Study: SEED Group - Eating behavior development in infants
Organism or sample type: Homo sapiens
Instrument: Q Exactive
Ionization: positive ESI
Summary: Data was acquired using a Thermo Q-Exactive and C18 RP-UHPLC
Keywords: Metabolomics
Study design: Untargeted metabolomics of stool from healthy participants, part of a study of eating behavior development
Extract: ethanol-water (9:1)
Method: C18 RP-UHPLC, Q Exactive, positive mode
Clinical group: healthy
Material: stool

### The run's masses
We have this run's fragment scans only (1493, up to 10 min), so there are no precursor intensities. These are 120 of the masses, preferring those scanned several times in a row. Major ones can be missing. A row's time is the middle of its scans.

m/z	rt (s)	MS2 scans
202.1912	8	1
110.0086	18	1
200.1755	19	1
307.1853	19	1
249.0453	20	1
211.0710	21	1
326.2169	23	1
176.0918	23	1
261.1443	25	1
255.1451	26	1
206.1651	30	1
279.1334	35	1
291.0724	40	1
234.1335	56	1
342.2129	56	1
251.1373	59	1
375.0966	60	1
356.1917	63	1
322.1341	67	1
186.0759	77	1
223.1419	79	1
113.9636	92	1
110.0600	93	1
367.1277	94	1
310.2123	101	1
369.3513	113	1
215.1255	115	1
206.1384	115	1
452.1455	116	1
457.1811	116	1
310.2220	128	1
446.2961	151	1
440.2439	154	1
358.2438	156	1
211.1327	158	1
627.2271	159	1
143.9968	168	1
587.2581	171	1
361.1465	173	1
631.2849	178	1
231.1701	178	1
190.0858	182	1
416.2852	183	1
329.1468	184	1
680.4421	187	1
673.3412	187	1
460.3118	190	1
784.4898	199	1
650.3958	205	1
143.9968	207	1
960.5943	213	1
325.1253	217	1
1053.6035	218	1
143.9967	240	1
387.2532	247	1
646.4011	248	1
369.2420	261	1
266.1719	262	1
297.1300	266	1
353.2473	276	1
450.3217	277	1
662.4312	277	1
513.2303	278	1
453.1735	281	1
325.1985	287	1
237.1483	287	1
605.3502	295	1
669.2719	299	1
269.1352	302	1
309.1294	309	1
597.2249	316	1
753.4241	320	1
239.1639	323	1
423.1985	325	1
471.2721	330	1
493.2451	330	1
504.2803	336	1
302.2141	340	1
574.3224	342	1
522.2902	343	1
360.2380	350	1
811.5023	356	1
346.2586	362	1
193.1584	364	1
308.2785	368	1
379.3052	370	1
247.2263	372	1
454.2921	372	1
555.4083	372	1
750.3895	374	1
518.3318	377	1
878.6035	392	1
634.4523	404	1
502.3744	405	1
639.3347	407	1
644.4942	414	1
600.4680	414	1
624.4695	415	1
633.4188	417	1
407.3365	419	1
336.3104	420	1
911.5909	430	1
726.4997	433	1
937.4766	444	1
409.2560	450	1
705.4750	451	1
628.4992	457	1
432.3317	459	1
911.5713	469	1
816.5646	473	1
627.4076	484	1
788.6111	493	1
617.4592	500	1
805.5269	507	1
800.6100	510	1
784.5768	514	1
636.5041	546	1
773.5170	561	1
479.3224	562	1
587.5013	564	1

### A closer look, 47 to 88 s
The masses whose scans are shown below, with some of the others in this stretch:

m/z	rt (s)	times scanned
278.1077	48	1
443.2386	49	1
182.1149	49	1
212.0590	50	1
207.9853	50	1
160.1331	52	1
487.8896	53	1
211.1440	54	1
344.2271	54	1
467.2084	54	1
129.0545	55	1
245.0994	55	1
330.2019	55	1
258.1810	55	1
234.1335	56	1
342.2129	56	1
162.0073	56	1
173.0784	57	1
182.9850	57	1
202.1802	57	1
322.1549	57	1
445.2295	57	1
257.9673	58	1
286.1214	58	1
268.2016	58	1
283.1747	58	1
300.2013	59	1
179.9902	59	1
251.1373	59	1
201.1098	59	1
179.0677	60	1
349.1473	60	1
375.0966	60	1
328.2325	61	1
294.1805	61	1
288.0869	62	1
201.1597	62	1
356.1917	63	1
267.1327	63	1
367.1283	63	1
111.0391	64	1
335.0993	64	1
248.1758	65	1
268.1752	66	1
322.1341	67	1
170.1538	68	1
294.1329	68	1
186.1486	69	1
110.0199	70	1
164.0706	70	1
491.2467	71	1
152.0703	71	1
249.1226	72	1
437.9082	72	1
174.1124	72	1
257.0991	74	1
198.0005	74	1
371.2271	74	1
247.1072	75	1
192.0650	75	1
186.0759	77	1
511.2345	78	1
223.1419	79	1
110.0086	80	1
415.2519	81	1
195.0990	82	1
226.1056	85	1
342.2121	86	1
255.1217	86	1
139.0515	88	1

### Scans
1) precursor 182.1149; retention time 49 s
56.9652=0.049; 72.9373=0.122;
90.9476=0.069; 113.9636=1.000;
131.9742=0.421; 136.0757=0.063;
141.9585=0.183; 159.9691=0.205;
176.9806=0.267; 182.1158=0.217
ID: The ion is C8H17NNaO2+. Another ion of the same compound would help confirm this. Much of the strong signal is not assigned to this ion.

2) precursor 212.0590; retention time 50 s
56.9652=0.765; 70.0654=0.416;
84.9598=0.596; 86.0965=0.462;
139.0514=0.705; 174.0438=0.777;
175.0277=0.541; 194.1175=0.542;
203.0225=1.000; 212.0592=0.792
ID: Small ions: 86.0965 C5H12N+, 70.0654 C4H8N+. Commonly read as 86.0965 (leucine or isoleucine immonium), 70.0654 (proline immonium), though other structures fit.

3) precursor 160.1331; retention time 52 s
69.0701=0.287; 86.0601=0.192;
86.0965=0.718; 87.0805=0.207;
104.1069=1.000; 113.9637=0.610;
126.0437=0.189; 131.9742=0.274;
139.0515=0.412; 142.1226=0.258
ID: The ion is C8H18NO2+. Estimated probability 1.00.
Annotated peaks: 69.0701 C5H9+ (loss of C3H9NO2); 86.0601 C4H8NO+ (loss of C4H10O); 86.0965 C5H12N+ (loss of C3H6O2); 87.0805 C5H11O+ (loss of C3H7NO); 104.1069 C5H14NO+ (loss of C3H4O); 142.1226 C8H16NO+ (loss of H2O)

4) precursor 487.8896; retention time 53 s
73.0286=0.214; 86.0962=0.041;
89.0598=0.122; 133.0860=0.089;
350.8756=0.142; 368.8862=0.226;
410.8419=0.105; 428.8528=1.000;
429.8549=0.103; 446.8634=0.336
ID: Likely inorganic or metal-containing ion. Estimated probability 0.80.

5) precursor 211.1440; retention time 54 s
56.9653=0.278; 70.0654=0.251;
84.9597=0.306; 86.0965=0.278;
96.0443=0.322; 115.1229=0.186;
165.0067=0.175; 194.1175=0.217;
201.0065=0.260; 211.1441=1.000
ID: The ion is C11H19N2O2+. Estimated probability 0.96.
Annotated peaks: 70.0654 C4H8N+; 86.0965 C5H12N+; 96.0443 C5H6NO+; 115.1229 C6H15N2+ (loss of C5H4O2); 194.1175 C11H16NO2+ (loss of NH3); 211.1441 C11H19N2O2+ (precursor)

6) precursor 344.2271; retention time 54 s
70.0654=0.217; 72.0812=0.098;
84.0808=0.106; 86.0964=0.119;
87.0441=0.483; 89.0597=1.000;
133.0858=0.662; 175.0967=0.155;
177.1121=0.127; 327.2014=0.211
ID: The ion is C14H34NO8+. Estimated probability 1.00.
Annotated peaks: 87.0441 C4H7O2+; 89.0597 C4H9O2+; 175.0967 C8H15O4+; 177.1121 C8H17O4+; 327.2014 C14H31O8+ (loss of NH3)

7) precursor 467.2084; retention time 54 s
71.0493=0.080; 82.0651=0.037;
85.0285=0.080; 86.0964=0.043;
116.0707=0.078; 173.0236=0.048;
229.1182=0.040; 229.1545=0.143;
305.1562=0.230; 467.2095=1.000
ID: Precursor loses C6H10O5 to 305.1562. Small ions: 116.0707 C5H10NO2+, 86.0964 C5H12N+, 85.0285 C4H5O2+, 82.0651 C5H8N+, 71.0493 C4H7O+. Commonly read as 86.0964 (leucine or isoleucine immonium), though other structures fit.

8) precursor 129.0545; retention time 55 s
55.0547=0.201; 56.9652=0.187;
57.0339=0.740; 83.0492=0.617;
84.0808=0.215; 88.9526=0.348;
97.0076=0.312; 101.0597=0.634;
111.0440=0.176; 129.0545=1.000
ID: Precursor loses H2O to 111.0440, CO to 101.0597, CH2O2 to 83.0492, C2H2O3 to 55.0547. Small ions: 111.0440 C6H7O2+, 101.0597 C5H9O2+, 83.0492 C5H7O+, 57.0339 C3H5O+, 55.0547 C4H7+.

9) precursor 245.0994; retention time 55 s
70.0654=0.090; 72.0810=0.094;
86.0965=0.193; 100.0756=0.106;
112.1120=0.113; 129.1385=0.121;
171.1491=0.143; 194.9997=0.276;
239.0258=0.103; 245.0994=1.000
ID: Small ions: 100.0756 C5H10NO+, 86.0965 C5H12N+, 72.0810 C4H10N+, 70.0654 C4H8N+. Commonly read as 86.0965 (leucine or isoleucine immonium), 70.0654 (proline immonium), though other structures fit.

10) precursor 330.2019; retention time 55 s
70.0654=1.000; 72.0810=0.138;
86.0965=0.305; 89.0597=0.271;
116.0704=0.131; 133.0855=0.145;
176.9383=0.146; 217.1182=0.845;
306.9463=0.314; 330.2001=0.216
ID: C15H28N3O5+; most likely C15H27N3O5 as [M+H]+. No structure assigned. Estimated probability 0.94.
Annotated peaks: 70.0654 C4H8N+; 72.0810 C4H10N+; 86.0965 C5H12N+; 89.0597 C4H9O2+; 116.0704 C5H10NO2+; 217.1182 C9H17N2O4+; 330.2001 C15H28N3O5+ (precursor)

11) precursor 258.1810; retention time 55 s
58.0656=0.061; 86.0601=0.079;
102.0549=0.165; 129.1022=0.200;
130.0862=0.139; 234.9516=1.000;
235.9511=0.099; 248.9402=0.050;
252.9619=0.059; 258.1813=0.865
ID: Ion formula probably C12H24N3O3+. Another ion of the same compound would help confirm this.

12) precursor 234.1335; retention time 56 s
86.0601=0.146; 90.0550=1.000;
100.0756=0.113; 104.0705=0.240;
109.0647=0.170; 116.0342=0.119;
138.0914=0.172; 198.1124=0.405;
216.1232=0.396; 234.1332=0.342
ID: C10H20NO5+; most likely C10H19NO5 as [M+H]+. No structure assigned. Estimated probability 0.97.
Annotated peaks: 86.0601 C4H8NO+; 90.0550 C3H8NO2+; 100.0756 C5H10NO+; 104.0705 C4H10NO2+; 109.0647 C7H9O+; 116.0342 C4H6NO3+; 138.0914 C8H12NO+; 198.1124 C10H16NO3+ (loss of 2 H2O); 216.1232 C10H18NO4+ (loss of H2O); 234.1332 C10H20NO5+ (precursor)
Candidates for C10H19NO5 [M+H]+, with the chance of each: CC(O)C(C)(C)C(O)C(=O)NCCC(=O)O: 17%; something else: 83%

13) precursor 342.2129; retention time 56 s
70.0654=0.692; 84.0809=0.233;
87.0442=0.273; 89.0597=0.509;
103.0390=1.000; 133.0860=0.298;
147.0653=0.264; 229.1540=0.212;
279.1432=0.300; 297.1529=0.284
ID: Ion formula probably C14H32NO8+. Estimated probability 0.81.
Annotated peaks: 87.0442 C4H7O2+; 89.0597 C4H9O2+; 103.0390 C4H7O3+; 147.0653 C6H11O4+; 279.1432 C12H23O7+

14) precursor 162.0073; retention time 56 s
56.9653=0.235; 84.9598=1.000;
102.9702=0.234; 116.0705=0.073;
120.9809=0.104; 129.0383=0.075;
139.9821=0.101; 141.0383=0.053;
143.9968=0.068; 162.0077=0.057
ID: Likely metal adduct ion. Estimated probability 0.64.

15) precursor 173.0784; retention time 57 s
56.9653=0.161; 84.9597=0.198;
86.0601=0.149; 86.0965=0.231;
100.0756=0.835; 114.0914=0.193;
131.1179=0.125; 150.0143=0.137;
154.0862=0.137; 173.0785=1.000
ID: Small ions: 100.0756 C5H10NO+.

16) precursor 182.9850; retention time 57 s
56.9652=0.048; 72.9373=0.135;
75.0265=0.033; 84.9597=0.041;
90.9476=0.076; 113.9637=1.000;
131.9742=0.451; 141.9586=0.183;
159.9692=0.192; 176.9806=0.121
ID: Likely inorganic or metal-containing ion. Estimated probability 0.80.

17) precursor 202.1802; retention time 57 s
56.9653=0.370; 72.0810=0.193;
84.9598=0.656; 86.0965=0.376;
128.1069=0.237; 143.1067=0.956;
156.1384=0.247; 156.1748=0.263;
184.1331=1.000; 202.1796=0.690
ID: Ion formula probably C11H24NO2+.

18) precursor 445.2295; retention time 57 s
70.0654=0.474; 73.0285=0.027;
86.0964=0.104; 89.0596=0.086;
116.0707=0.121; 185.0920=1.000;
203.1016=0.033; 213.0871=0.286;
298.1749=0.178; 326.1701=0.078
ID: Small ions: 116.0707 C5H10NO2+, 89.0596 C4H9O2+, 86.0964 C5H12N+, 70.0654 C4H8N+. Commonly read as 70.0654 (proline immonium), though other structures fit. Candidate ion formulas, none certain: C19H33N4O8+, score 0.16.

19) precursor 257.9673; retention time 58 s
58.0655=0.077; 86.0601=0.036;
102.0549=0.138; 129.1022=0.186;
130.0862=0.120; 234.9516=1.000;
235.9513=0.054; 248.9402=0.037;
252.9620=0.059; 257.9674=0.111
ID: No annotation.

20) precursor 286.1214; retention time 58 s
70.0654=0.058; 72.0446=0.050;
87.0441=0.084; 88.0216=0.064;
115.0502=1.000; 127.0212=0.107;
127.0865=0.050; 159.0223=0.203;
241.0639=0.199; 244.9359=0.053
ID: Ion formula probably C12H20N3O3S+. Estimated probability 0.52.
Annotated peaks: 70.0654 C4H8N+; 72.0446 C3H6NO+; 87.0441 C4H7O2+; 88.0216 C3H6NS+; 115.0502 C4H7N2O2+; 127.0212 C6H7OS+; 127.0865 C6H11N2O+; 159.0223 C5H7N2O2S+; 241.0639 C10H13N2O3S+ (loss of C2H7N)

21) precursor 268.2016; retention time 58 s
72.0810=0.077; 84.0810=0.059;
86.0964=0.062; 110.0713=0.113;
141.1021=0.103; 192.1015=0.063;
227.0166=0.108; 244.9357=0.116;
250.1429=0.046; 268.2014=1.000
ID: C14H26N3O2+; most likely C14H25N3O2 as [M+H]+. No structure assigned. This scan alone may not settle the call. Estimated probability 0.72.
Annotated peaks: 72.0810 C4H10N+; 84.0810 C5H10N+; 86.0964 C5H12N+; 110.0713 C5H8N3+; 141.1021 C7H13N2O+; 268.2014 C14H26N3O2+ (precursor)

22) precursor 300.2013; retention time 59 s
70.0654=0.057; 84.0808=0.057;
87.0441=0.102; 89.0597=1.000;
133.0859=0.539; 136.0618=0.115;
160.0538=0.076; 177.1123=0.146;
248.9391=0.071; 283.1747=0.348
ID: [M+NH4]+ of C12H26O7; probably Hexaethylene glycol, OCCOCCOCCOCCOCCOCCO or a near isomer. Estimated probability 0.79. Class: Organooxygen compounds.
Annotated peaks: 87.0441 C4H7O2+; 89.0597 C4H9O2+; 283.1747 C12H27O7+ (loss of NH3)
Candidates for C12H26O7 [M+NH4]+, with the chance of each: Hexaethylene glycol, OCCOCCOCCOCCOCCOCCO: 46%; something else: 54%

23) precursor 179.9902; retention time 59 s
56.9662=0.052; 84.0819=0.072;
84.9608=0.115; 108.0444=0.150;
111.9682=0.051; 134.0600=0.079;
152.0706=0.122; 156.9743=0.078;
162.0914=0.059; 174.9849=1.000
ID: No confident match or formula.

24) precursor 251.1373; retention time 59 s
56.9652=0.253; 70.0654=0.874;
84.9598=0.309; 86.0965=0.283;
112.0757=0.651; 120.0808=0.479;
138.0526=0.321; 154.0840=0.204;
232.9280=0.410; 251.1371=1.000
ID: Ion formula probably C11H20N2NaO3+. This scan alone may not settle the call. Estimated probability 0.73.
Annotated peaks: 70.0654 C4H8N+; 86.0965 C5H12N+; 112.0757 C6H10NO+; 120.0808 C8H10N+; 138.0526 C5H9NNaO2+; 154.0840 C6H13NNaO2+ (loss of C5H7NO); 251.1371 C11H20N2NaO3+ (precursor)

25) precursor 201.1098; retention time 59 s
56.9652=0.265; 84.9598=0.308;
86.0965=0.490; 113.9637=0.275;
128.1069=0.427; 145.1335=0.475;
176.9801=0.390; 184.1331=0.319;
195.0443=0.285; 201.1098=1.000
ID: Small ions: 128.1069 C7H14NO+.

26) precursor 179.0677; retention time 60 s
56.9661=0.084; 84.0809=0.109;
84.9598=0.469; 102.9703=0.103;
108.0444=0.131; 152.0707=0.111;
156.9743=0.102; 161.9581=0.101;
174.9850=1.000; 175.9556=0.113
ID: Small ions: 108.0444 C6H6NO+.

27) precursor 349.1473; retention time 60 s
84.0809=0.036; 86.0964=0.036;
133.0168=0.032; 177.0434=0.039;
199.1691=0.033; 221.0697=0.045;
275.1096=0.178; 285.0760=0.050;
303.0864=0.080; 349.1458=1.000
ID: Small ions: 86.0964 C5H12N+, 84.0809 C5H10N+. Commonly read as 86.0964 (leucine or isoleucine immonium), 84.0809 (lysine or pipecolate immonium), though other structures fit.

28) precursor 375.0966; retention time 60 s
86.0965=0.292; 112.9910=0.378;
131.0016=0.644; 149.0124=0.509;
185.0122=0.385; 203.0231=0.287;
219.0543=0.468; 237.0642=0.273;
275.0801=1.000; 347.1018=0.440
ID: Precursor loses CO to 347.1018. Small ions: 86.0965 C5H12N+. Commonly read as 86.0965 (leucine or isoleucine immonium), though other structures fit. Candidate ion formulas, none certain: C13H19N4O7S+, score 0.17.

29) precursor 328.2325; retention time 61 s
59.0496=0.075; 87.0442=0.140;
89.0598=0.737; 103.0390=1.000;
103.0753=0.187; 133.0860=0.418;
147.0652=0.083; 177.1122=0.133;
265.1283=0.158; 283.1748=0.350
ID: C14H34NO7+; most likely C14H30O7 as [M+NH4]+. No structure assigned. Estimated probability 0.87. Class: Organooxygen compounds.
Annotated peaks: 59.0496 C3H7O+; 87.0442 C4H7O2+; 89.0598 C4H9O2+; 103.0390 C4H7O3+; 103.0753 C5H11O2+; 147.0652 C6H11O4+; 177.1122 C8H17O4+; 283.1748 C12H27O7+ (loss of C2H7N)
Candidates for C14H30O7 [M+NH4]+, with the chance of each: CCOCCOCCOCCOCCOCCOCCO: 38%; CCC(O)COCCOCCOCCOCCOCCO: 4%; something else: 58%

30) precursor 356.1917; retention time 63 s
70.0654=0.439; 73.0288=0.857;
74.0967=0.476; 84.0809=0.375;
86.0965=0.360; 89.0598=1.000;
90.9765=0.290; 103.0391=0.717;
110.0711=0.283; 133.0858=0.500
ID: Ion formula probably C15H26N5O5+. This scan alone may not settle the call. Estimated probability 0.76.
Annotated peaks: 70.0654 C4H8N+; 73.0288 C3H5O2+; 74.0967 C4H12N+; 84.0809 C5H10N+; 86.0965 C5H12N+; 89.0598 C4H9O2+; 103.0391 C4H7O3+; 110.0711 C5H8N3+

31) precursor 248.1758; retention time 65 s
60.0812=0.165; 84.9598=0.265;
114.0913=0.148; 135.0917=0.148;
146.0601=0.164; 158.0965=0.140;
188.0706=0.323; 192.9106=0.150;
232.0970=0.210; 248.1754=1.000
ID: Small ions: 158.0965 C11H12N+, 135.0917 C8H11N2+, 114.0913 C6H12NO+, 60.0812 C3H10N+.

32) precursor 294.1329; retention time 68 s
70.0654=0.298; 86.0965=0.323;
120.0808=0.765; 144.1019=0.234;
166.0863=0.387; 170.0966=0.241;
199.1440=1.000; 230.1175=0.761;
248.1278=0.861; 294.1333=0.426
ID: C15H20NO5+; most likely C15H19NO5 as [M+H]+. No structure assigned. Estimated probability 0.93. Class: Carboxylic acids and derivatives.
Annotated peaks: 70.0654 C4H8N+; 86.0965 C5H12N+; 120.0808 C8H10N+; 144.1019 C7H14NO2+; 166.0863 C9H12NO2+; 170.0966 C12H12N+; 230.1175 C14H16NO2+ (loss of CH2O2 + H2O); 248.1278 C14H18NO3+ (loss of CH2O2); 294.1333 C15H20NO5+ (precursor)
Candidates for C15H19NO5 [M+H]+, with the chance of each: 6-[(1-carboxy-2-phenylethyl)amino]-6-oxohexanoic acid, O=C(O)CCCCC(=O)NC(Cc1ccccc1)C(=O)O (in silico): 9%; CC(=O)C(CCC(=O)O)NC(Cc1ccccc1)C(=O)O (in silico): 4%; something else: 87%

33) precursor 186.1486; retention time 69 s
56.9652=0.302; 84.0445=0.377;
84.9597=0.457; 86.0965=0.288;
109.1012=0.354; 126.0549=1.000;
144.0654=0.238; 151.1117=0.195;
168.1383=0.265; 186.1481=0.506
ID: C10H20NO2+; most likely C10H19NO2 as [M+H]+. No structure assigned.

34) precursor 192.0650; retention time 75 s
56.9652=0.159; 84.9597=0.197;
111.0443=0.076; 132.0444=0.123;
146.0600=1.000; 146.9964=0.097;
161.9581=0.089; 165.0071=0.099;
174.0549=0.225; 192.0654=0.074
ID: C10H10NO3+; most likely C10H9NO3 as [M+H]+. No structure assigned. Estimated probability 0.82.
Annotated peaks: 111.0443 C6H7O2+ (loss of C4H3NO); 132.0444 C8H6NO+ (loss of C2H4O2); 146.0600 C9H8NO+ (loss of CH2O2); 174.0549 C10H8NO2+ (loss of H2O); 192.0654 C10H10NO3+ (precursor)

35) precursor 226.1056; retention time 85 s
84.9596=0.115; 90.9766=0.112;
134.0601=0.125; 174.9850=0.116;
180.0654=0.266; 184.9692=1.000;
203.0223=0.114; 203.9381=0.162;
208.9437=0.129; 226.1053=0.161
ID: Not annotated.

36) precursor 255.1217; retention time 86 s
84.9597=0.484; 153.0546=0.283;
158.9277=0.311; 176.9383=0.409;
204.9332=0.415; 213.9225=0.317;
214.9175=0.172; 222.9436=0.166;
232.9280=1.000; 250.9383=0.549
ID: Small ions: 153.0546 C8H9O3+.

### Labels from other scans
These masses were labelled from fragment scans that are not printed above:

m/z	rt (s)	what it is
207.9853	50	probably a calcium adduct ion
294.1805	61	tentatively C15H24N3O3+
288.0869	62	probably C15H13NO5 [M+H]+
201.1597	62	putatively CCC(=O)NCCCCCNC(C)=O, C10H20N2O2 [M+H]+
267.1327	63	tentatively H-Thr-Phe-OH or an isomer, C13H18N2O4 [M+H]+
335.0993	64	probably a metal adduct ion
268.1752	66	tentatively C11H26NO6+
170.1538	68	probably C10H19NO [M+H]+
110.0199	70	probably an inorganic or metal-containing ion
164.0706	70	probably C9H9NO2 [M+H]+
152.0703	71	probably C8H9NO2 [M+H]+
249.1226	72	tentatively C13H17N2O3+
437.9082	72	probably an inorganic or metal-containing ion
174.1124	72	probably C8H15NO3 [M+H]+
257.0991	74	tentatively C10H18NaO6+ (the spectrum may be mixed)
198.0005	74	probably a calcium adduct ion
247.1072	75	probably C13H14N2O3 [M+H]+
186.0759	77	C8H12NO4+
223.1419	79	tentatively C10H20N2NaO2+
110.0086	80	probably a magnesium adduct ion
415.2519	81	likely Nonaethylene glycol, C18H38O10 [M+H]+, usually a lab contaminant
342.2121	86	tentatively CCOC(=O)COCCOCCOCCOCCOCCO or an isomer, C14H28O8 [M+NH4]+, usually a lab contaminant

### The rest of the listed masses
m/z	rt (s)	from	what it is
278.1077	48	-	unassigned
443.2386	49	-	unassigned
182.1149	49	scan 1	probably C8H17NNaO2+ (the spectrum may be mixed)
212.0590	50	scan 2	unassigned
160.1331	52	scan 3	C8H18NO2+
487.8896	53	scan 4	probably an inorganic or metal-containing ion
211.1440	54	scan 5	C11H19N2O2+
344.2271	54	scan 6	C14H34NO8+
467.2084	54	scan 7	unassigned
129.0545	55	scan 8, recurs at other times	unassigned (perhaps background, or a peak's tail)
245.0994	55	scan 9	unassigned
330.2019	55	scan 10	probably C15H27N3O5 [M+H]+
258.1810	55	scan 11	tentatively C12H24N3O3+
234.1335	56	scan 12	probably C10H19NO5 [M+H]+
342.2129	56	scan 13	tentatively C14H32NO8+
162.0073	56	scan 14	probably a metal adduct ion
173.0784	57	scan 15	unassigned
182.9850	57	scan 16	probably an inorganic or metal-containing ion
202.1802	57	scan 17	tentatively C11H24NO2+
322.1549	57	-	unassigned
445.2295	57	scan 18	unassigned
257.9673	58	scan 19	unassigned
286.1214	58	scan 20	tentatively C12H20N3O3S+
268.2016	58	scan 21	probably C14H25N3O2 [M+H]+
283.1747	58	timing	probably [M+H]+ of the molecule that gives 300.2013 (likely Hexaethylene glycol or an isomer), usually a lab contaminant
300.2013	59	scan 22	likely Hexaethylene glycol or an isomer, C12H26O7 [M+NH4]+, usually a lab contaminant
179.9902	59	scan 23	unassigned
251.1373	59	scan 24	tentatively C11H20N2NaO3+
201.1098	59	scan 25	unassigned
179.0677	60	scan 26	unassigned
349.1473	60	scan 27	unassigned
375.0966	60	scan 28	unassigned
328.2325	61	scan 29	probably C14H30O7 [M+NH4]+
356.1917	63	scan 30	tentatively C15H26N5O5+
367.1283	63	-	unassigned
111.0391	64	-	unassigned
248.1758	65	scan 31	unassigned
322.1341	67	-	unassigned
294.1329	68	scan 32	probably C15H19NO5 [M+H]+
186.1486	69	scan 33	probably C10H19NO2 [M+H]+
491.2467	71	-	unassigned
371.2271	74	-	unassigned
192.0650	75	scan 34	probably C10H9NO3 [M+H]+
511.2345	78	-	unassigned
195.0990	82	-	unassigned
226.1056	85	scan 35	unassigned
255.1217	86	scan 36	unassigned
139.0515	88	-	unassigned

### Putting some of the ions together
- At 59 s, 2 masses probably come from one molecule, likely Hexaethylene glycol or an isomer (C12H26O7), usually a lab contaminant: 300.2013 [M+NH4]+ and 283.1747 [M+H]+.